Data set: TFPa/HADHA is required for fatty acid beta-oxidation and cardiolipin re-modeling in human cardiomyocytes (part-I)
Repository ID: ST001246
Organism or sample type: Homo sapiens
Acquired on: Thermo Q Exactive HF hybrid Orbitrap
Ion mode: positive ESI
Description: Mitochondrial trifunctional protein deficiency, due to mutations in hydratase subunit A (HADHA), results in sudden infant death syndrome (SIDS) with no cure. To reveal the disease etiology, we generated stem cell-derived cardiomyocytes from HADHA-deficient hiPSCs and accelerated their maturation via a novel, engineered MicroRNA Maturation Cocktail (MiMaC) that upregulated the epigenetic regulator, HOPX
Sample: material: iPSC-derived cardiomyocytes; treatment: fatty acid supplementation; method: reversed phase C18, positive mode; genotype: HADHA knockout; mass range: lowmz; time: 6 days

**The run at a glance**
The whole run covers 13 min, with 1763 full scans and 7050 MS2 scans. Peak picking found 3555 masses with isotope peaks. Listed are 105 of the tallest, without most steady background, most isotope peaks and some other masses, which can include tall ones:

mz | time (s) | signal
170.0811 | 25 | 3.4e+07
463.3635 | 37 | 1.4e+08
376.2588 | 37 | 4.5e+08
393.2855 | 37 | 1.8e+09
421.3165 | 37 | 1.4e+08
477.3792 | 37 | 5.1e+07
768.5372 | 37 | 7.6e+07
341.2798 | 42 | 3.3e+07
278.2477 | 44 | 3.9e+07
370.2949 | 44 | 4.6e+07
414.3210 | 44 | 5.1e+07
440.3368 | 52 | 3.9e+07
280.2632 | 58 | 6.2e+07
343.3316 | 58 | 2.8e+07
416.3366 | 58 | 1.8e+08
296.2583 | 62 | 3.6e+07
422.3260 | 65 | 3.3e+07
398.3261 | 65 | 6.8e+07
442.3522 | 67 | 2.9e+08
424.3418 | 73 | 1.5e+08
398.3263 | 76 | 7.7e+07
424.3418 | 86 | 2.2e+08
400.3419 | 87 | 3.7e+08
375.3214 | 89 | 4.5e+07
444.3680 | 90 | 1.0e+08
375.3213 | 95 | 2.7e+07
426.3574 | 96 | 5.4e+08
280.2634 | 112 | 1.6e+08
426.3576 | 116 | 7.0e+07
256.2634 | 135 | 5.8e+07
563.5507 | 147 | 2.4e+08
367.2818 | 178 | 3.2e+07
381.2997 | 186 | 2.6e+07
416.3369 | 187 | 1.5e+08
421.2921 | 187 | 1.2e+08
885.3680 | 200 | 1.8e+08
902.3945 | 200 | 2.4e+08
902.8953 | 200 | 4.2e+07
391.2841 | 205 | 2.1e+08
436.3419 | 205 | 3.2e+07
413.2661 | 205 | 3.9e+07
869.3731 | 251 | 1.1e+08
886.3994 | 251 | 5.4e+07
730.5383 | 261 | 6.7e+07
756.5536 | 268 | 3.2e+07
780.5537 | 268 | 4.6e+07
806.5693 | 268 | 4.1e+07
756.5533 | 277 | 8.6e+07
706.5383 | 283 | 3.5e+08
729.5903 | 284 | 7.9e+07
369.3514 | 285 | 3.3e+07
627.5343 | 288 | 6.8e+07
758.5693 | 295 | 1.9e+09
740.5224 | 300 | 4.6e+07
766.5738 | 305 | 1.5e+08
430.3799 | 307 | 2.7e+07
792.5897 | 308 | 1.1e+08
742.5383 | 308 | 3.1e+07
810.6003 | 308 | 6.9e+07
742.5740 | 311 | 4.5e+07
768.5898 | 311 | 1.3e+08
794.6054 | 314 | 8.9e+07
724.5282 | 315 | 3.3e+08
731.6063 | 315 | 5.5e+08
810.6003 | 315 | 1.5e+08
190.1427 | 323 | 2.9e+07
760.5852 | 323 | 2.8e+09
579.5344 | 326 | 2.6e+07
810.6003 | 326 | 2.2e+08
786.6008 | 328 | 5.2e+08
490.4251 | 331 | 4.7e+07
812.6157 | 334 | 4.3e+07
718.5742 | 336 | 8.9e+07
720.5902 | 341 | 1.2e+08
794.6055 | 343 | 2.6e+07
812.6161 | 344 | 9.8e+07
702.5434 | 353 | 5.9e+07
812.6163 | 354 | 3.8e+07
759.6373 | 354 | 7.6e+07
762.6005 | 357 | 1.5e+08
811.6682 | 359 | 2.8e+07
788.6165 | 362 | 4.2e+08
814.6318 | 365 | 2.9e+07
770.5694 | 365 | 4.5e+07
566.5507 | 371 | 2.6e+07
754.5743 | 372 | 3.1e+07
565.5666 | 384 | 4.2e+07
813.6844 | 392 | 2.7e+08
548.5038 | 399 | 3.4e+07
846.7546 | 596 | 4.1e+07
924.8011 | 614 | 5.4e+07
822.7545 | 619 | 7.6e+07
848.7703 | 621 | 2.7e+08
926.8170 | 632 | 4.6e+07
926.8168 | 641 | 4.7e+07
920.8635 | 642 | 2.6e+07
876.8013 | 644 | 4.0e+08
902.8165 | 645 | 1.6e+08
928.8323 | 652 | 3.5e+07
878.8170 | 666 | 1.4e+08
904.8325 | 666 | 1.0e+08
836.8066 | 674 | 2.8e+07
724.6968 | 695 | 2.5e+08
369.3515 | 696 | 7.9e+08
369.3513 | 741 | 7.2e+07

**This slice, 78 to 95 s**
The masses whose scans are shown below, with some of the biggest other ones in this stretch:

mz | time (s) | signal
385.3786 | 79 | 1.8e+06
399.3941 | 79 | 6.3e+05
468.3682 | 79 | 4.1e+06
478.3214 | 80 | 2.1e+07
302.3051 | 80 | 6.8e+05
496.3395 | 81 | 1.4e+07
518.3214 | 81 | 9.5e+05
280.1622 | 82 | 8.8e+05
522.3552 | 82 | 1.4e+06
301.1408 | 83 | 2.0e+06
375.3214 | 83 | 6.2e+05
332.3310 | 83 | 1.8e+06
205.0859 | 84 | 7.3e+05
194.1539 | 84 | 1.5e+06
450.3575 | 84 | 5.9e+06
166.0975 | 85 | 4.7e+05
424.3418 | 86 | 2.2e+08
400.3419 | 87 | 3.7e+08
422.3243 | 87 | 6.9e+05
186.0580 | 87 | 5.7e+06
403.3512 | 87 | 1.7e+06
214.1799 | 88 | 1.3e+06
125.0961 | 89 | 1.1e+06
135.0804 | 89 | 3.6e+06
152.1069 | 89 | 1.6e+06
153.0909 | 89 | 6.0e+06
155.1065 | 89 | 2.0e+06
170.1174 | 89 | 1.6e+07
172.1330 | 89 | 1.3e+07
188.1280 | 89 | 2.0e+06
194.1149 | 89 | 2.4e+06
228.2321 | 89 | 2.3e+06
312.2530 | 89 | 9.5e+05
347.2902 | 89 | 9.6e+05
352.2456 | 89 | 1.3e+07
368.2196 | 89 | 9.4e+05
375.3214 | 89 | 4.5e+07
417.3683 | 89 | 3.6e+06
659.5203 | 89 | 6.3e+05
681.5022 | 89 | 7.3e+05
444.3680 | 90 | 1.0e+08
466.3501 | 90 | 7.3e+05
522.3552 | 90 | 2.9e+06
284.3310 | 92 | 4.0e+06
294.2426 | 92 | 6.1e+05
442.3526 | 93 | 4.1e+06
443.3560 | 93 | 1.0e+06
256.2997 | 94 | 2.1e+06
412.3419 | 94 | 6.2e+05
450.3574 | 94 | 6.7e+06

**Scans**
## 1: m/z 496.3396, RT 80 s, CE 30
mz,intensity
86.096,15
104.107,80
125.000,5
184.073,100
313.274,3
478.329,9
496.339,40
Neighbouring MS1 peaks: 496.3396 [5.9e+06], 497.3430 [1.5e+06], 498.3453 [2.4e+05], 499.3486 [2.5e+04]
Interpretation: Fragments are those of a lysophosphatidylcholine. Mass fits LPC 16:0, C24H50NO7P, as [M+H]+.
Peak assignments:
  86.096: C5H12N+
  104.107: C5H14NO+
  125.000: C2H6O4P+
  184.073: C5H15NO4P+
  478.329: C24H49NO6P+ loss of H2O
  496.339: C24H51NO7P+ (precursor)

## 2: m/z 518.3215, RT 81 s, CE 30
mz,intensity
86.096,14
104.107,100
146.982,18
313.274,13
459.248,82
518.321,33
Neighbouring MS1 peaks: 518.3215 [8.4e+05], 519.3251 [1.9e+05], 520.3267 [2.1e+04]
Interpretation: Elutes with scan 1, and together they fit one molecule, C24H50NO7P, as [M+H]+ there and [M+Na]+ here. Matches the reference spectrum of LPC 16:0: C24H50NO7P, ion [M+Na]+. Branching and the place of the chain on the backbone are not determined. Compound class: lysophosphatidylcholine.
Peak assignments:
  86.096: C5H12N+
  104.107: C5H14NO+
  146.982: C2H5NaO4P+
  313.274: C19H37O3+
  459.248: C21H41NaO7P+ loss of C3H9N
  518.321: C24H50NNaO7P+ (precursor)

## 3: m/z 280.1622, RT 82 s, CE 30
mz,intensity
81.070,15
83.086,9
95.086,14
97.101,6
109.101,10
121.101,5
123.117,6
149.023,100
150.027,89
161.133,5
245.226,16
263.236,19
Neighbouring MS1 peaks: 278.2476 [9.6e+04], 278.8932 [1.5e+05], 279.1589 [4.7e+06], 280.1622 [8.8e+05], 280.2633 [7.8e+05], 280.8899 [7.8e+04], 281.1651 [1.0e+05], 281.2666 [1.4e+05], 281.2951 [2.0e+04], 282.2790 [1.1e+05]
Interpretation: Ion C16H23O4+, likely [M+H]+ of C16H22O4; structure open. Class: Benzene and substituted derivatives. The selected precursor is its M+1 isotope peak.

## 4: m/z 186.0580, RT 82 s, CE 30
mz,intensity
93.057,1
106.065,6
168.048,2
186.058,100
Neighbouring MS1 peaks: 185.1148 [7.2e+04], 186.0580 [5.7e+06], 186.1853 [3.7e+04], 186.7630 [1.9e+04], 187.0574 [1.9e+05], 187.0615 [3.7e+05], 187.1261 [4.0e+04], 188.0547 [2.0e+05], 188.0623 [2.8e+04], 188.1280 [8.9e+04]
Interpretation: Tentative composition C8H12NO2S+. This spectrum alone may not be enough to confirm it.
Peak assignments:
  93.057: C6H7N+•
  106.065: C7H8N+ loss of CH4O2S
  168.048: C8H10NOS+ loss of H2O
  186.058: C8H12NO2S+ (precursor)

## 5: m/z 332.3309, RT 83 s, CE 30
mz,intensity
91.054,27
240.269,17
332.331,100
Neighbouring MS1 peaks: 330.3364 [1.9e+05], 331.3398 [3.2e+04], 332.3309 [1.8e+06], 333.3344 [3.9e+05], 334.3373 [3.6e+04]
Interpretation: [M]+ of C23H42N: Benzyl-dimethyl-tetradecylammonium, CCCCCCCCCCCCCC[N+](C)(C)Cc1ccccc1, or an isomer much like it. Class: Benzene and substituted derivatives.
Peak assignments:
  91.054: C7H7+
  240.269: C16H34N+ loss of C7H8
  332.331: C23H42N+ (precursor)

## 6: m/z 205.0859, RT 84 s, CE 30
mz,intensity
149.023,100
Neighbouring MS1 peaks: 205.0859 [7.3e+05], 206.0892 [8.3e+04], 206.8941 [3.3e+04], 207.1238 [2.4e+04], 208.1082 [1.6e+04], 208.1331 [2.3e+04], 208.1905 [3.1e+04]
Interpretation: The ion is C12H13O3+.
Peak assignments:
  149.023: C8H5O3+ loss of C4H8

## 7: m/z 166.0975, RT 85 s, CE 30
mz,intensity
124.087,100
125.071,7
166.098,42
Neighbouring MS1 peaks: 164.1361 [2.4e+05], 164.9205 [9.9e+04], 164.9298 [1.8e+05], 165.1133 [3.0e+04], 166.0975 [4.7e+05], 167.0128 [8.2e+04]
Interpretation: Ion C8H12N3O+, likely [M+H]+ of C8H11N3O; structure open. Class: Organonitrogen compounds.
Peak assignments:
  124.087: C6H10N3+ loss of C2H2O
  125.071: C6H9N2O+ loss of C2H3N
  166.098: C8H12N3O+ (precursor)

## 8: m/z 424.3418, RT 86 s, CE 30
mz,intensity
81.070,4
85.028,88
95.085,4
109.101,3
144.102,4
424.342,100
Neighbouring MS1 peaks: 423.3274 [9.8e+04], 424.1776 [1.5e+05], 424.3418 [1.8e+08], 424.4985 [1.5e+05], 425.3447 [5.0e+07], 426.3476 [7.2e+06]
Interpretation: The ion is C25H46NO4+. Class: Fatty Acyls.
Peak assignments:
  81.070: C6H9+
  85.028: C4H5O2+
  95.085: C7H11+
  144.102: C7H14NO2+
  424.342: C25H46NO4+ (precursor)

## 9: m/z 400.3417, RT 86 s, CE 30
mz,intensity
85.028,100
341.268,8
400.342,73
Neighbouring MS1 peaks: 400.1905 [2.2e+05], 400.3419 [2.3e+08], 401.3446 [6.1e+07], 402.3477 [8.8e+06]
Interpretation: acylcarnitine; CAR 16:0; C23H45NO4; [M+H]+. Branching and the place of the chain on the backbone are not determined.
Peak assignments:
  85.028: C4H5O2+
  341.268: C20H37O4+ loss of C3H9N
  400.342: C23H46NO4+ (precursor)

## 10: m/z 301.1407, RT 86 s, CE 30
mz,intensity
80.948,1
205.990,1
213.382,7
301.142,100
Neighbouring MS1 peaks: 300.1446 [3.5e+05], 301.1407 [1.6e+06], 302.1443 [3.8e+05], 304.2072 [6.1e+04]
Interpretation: The ion is C16H22NaO4+. This ion alone may not settle the call.

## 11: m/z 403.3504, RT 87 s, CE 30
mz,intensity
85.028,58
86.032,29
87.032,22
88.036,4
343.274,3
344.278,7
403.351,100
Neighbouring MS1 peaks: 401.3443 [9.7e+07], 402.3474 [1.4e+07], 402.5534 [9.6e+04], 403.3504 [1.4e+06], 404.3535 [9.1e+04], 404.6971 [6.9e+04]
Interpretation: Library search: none. Formula: undetermined. Precursor loses C3H9N to 344.278. Low-mass fragments fit 85.028 C4H5O2+.

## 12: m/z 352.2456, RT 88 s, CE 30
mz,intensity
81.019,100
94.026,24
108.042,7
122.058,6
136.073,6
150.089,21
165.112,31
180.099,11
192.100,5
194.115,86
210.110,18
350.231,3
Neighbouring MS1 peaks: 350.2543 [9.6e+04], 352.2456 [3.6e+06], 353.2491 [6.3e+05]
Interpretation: Ion C18H35NNaO4+, likely [M+Na]+ of C18H35NO4; structure open.
Peak assignments:
  94.026: C3H5NNaO+
  108.042: C4H7NNaO+
  122.058: C5H9NNaO+
  136.073: C6H11NNaO+
  150.089: C7H13NNaO+
  165.112: C7H17O4+ loss of C11H18NNa
  180.099: C8H15NNaO2+ loss of C10H20O2
  192.100: C9H15NNaO2+ loss of C9H20O2
  194.115: C9H17NNaO2+ loss of C9H18O2
  210.110: C9H17NNaO3+ loss of C9H18O
Ranked candidates for C18H35NO4 [M+Na]+:
  CCCCCCCCC1OOC(CCCCCCCC(N)=O)O1 (in silico) (0.19)
  other (0.81)

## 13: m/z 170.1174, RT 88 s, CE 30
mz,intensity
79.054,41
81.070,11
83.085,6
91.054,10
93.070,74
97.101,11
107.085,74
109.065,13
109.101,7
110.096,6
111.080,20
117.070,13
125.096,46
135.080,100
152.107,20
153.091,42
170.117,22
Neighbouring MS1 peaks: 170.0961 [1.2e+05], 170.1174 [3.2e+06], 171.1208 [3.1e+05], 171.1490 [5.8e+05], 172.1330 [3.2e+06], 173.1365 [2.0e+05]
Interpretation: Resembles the [M+H]+ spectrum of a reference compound (NCC1(CC(=O)O)CC2CCCC21, m/z 184.1332); the precursor differs by -CH2. So [M+H]+ of C9H15NO2. The link is tentative.
Peak assignments:
  79.054: C6H7+ loss of C3H9NO2
  81.070: C6H9+ loss of C3H7NO2
  91.054: C7H7+
  93.070: C7H9+ loss of C2H7NO2
  107.085: C8H11+ loss of CH5NO2
  110.096: C7H12N+ loss of C2H4O2
  111.080: C7H11O+ loss of C2H5NO
  117.070: C9H9+ loss of 2 H2O + NH3
  125.096: C8H13O+ loss of CH3NO
  135.080: C9H11O+ loss of H2O + NH3
  152.107: C9H14NO+ loss of H2O
  153.091: C9H13O2+ loss of NH3
  170.117: C9H16NO2+ (precursor)

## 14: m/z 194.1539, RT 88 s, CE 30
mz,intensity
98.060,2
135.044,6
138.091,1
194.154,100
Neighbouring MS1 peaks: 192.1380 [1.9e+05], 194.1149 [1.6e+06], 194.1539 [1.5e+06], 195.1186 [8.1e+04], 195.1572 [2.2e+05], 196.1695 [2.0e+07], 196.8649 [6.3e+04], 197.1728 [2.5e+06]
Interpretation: Tentative composition C12H20NO+. The spectrum may be mixed.

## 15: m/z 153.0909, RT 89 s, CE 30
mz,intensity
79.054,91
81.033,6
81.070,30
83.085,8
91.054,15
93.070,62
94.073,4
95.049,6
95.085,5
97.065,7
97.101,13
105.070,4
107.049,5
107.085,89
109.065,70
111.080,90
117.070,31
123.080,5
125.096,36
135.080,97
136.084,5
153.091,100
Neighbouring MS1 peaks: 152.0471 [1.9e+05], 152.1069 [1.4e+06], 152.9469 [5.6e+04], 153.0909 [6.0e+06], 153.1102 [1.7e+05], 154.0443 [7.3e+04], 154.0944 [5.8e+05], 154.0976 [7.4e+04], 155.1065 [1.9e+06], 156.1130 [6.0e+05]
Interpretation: Elutes with scan 13, and the two masses fit one molecule, C9H15NO2, as [M+H]+ there and [M+H-NH3]+ here. So this ion is probably C9H13O2+.
Peak assignments:
  79.054: C6H7+ loss of C3H6O2
  81.033: C5H5O+ loss of C4H8O
  81.070: C6H9+ loss of C3H4O2
  83.085: C6H11+ loss of C3H2O2
  91.054: C7H7+ loss of C2H6O2
  93.070: C7H9+ loss of C2H4O2
  95.049: C6H7O+ loss of C3H6O
  95.085: C7H11+ loss of C2H2O2
  97.065: C6H9O+ loss of C3H4O
  97.101: C7H13+ loss of C2O2
  105.070: C8H9+ loss of CH4O2
  107.049: C7H7O+ loss of C2H6O
  107.085: C8H11+ loss of CH2O2
  109.065: C7H9O+ loss of C2H4O
  111.080: C7H11O+ loss of C2H2O
  117.070: C9H9+ loss of 2 H2O
  123.080: C8H11O+ loss of CH2O
  125.096: C8H13O+ loss of CO
  135.080: C9H11O+ loss of H2O
  153.091: C9H13O2+ (precursor)

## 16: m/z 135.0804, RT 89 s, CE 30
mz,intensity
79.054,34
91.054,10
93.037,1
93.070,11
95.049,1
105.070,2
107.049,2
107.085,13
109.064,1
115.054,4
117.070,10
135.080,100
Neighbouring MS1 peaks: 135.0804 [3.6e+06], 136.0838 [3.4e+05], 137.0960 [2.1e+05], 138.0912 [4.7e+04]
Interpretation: Elutes with scan 13, which has this ion among its fragments, so it may be a piece broken off in the ion source. Going by this scan only: The ion is C9H11O+.
Peak assignments:
  79.054: C6H7+ loss of C3H4O
  91.054: C7H7+ loss of C2H4O
  93.070: C7H9+ loss of C2H2O
  105.070: C8H9+ loss of CH2O
  107.049: C7H7O+ loss of C2H4
  107.085: C8H11+ loss of CO
  117.070: C9H9+ loss of H2O
  135.080: C9H11O+ (precursor)

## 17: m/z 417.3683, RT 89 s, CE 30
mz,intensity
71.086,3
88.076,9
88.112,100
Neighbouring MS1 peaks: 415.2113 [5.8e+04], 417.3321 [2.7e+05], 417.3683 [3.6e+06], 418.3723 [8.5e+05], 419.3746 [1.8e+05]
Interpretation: Tentative composition C23H49N2O4+.
Peak assignments:
  88.076: C4H10NO+
  88.112: C5H14N+

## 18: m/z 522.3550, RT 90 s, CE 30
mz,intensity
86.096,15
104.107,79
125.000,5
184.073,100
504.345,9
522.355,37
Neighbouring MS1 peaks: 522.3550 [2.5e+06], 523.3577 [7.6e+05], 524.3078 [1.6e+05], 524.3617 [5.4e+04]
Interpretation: Lipid: LPC 18:1 (C26H52NO7P, [M+H]+). The chain is known only by its carbons and double bonds.
Peak assignments:
  86.096: C5H12N+
  104.107: C5H14NO+
  125.000: C2H6O4P+
  184.073: C5H15NO4P+
  504.345: C26H51NO6P+ loss of H2O
  522.355: C26H53NO7P+ (precursor)

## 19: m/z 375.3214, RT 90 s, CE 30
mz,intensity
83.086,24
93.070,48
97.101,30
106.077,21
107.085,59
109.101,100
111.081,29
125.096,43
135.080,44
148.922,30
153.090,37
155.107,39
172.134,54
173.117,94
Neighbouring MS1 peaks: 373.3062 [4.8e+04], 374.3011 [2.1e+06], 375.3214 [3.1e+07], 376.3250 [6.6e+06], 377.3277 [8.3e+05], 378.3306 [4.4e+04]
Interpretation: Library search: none. Formula: undetermined. Low-mass fragments fit 173.117 C9H17O3+, 155.107 C9H15O2+, 135.080 C9H11O+, 125.096 C8H13O+, 109.101 C8H13+, 107.085 C8H11+, 97.101 C7H13+, 93.070 C7H9+, 83.086 C6H11+.

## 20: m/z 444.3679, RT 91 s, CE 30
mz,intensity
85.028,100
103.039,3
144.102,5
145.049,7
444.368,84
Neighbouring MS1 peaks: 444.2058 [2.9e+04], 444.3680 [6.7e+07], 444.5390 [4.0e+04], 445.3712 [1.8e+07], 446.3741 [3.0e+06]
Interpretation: Level 3: CAR 18:0;O | C25H49NO5 | [M+H]+.
Peak assignments:
  85.028: C4H5O2+
  144.102: C7H14NO2+
  145.049: C6H9O4+
  444.368: C25H50NO5+ (precursor)

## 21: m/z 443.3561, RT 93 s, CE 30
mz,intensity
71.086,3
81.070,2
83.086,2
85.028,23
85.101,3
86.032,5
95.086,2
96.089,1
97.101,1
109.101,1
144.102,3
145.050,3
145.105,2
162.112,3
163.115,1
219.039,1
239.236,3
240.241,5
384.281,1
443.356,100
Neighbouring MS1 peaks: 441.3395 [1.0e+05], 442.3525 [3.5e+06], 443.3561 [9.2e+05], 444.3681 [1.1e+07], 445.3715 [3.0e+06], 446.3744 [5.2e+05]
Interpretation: Probably CAR 18:1;O, C25H47NO5, as [M+H]+. The selected precursor is its M+1 isotope peak.

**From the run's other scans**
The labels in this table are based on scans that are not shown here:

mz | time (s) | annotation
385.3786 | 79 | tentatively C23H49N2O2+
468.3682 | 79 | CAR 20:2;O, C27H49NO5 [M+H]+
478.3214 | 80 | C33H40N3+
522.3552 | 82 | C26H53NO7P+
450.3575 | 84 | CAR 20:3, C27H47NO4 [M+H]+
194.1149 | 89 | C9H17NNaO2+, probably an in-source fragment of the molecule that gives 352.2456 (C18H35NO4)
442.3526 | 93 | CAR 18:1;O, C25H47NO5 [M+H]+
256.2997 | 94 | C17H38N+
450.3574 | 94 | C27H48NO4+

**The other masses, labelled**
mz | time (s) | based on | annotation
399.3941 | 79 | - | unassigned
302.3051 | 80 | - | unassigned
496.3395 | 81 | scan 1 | LPC 16:0, C24H50NO7P [M+H]+
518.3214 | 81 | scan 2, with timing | probably [M+Na]+ of the molecule that gives 496.3395 (LPC 16:0)
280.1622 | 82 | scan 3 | perhaps an isotope peak of C16H23O4+
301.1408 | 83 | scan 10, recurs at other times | probably C16H22NaO4+ (perhaps background, or a peak's tail)
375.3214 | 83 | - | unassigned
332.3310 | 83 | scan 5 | Benzyl-dimethyl-tetradecylammonium or an isomer, C23H42N [M]+, usually a lab contaminant
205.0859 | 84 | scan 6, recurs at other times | C12H13O3+ (perhaps background, or a peak's tail)
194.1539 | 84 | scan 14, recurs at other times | tentatively C12H20NO+ (the spectrum may be mixed) (perhaps background, or a peak's tail)
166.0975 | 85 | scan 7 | probably C8H11N3O [M+H]+
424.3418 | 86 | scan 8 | C25H46NO4+
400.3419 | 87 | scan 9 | CAR 16:0, C23H45NO4 [M+H]+
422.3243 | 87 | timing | probably [M+Na]+ of the molecule that gives 400.3419 (CAR 16:0)
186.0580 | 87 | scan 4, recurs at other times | tentatively C8H12NO2S+ (perhaps background, or a peak's tail)
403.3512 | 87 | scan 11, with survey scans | probably an isotope peak of 400.3419
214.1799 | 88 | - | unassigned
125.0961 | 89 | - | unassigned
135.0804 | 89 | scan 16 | C9H11O+
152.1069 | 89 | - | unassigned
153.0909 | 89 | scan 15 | C9H13O2+
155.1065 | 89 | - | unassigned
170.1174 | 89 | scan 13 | probably C9H15NO2 [M+H]+
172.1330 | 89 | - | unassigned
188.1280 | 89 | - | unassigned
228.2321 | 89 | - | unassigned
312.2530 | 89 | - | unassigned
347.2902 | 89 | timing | probably [M+NH4]+ of the molecule that gives 352.2456 (C18H35NO4)
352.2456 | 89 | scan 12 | probably C18H35NO4 [M+Na]+
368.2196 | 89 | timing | probably [M+K]+ of the molecule that gives 352.2456 (C18H35NO4)
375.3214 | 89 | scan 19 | unassigned
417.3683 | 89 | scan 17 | tentatively C23H49N2O4+
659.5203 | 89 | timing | probably [2M+H]+ of the molecule that gives 352.2456 (C18H35NO4)
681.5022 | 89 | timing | probably [2M+Na]+ of the molecule that gives 352.2456 (C18H35NO4)
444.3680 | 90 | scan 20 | CAR 18:0;O, C25H49NO5 [M+H]+
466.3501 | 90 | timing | probably [M+Na]+ of the molecule that gives 444.3680 (CAR 18:0;O)
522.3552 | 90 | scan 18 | LPC 18:1, C26H52NO7P [M+H]+
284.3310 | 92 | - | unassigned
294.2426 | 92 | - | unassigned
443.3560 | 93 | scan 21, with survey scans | probably an isotope peak of 442.3526
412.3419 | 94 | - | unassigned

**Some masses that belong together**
- At 81 s, 2 masses probably come from one molecule, LPC 16:0 (C24H50NO7P): 496.3395 [M+H]+ and 518.3214 [M+Na]+.
- At 87 s, 2 masses probably come from one molecule, CAR 16:0 (C23H45NO4): 400.3419 [M+H]+ and 422.3243 [M+Na]+.
- At 89 s, 6 masses probably come from one molecule, C18H35NO4: 352.2456 [M+Na]+, 347.2902 [M+NH4]+, 368.2196 [M+K]+, 659.5203 [2M+H]+, 681.5022 [2M+Na]+ and 194.1149 fragment.
- At 90 s, 2 masses probably come from one molecule, CAR 18:0;O (C25H49NO5): 444.3680 [M+H]+ and 466.3501 [M+Na]+.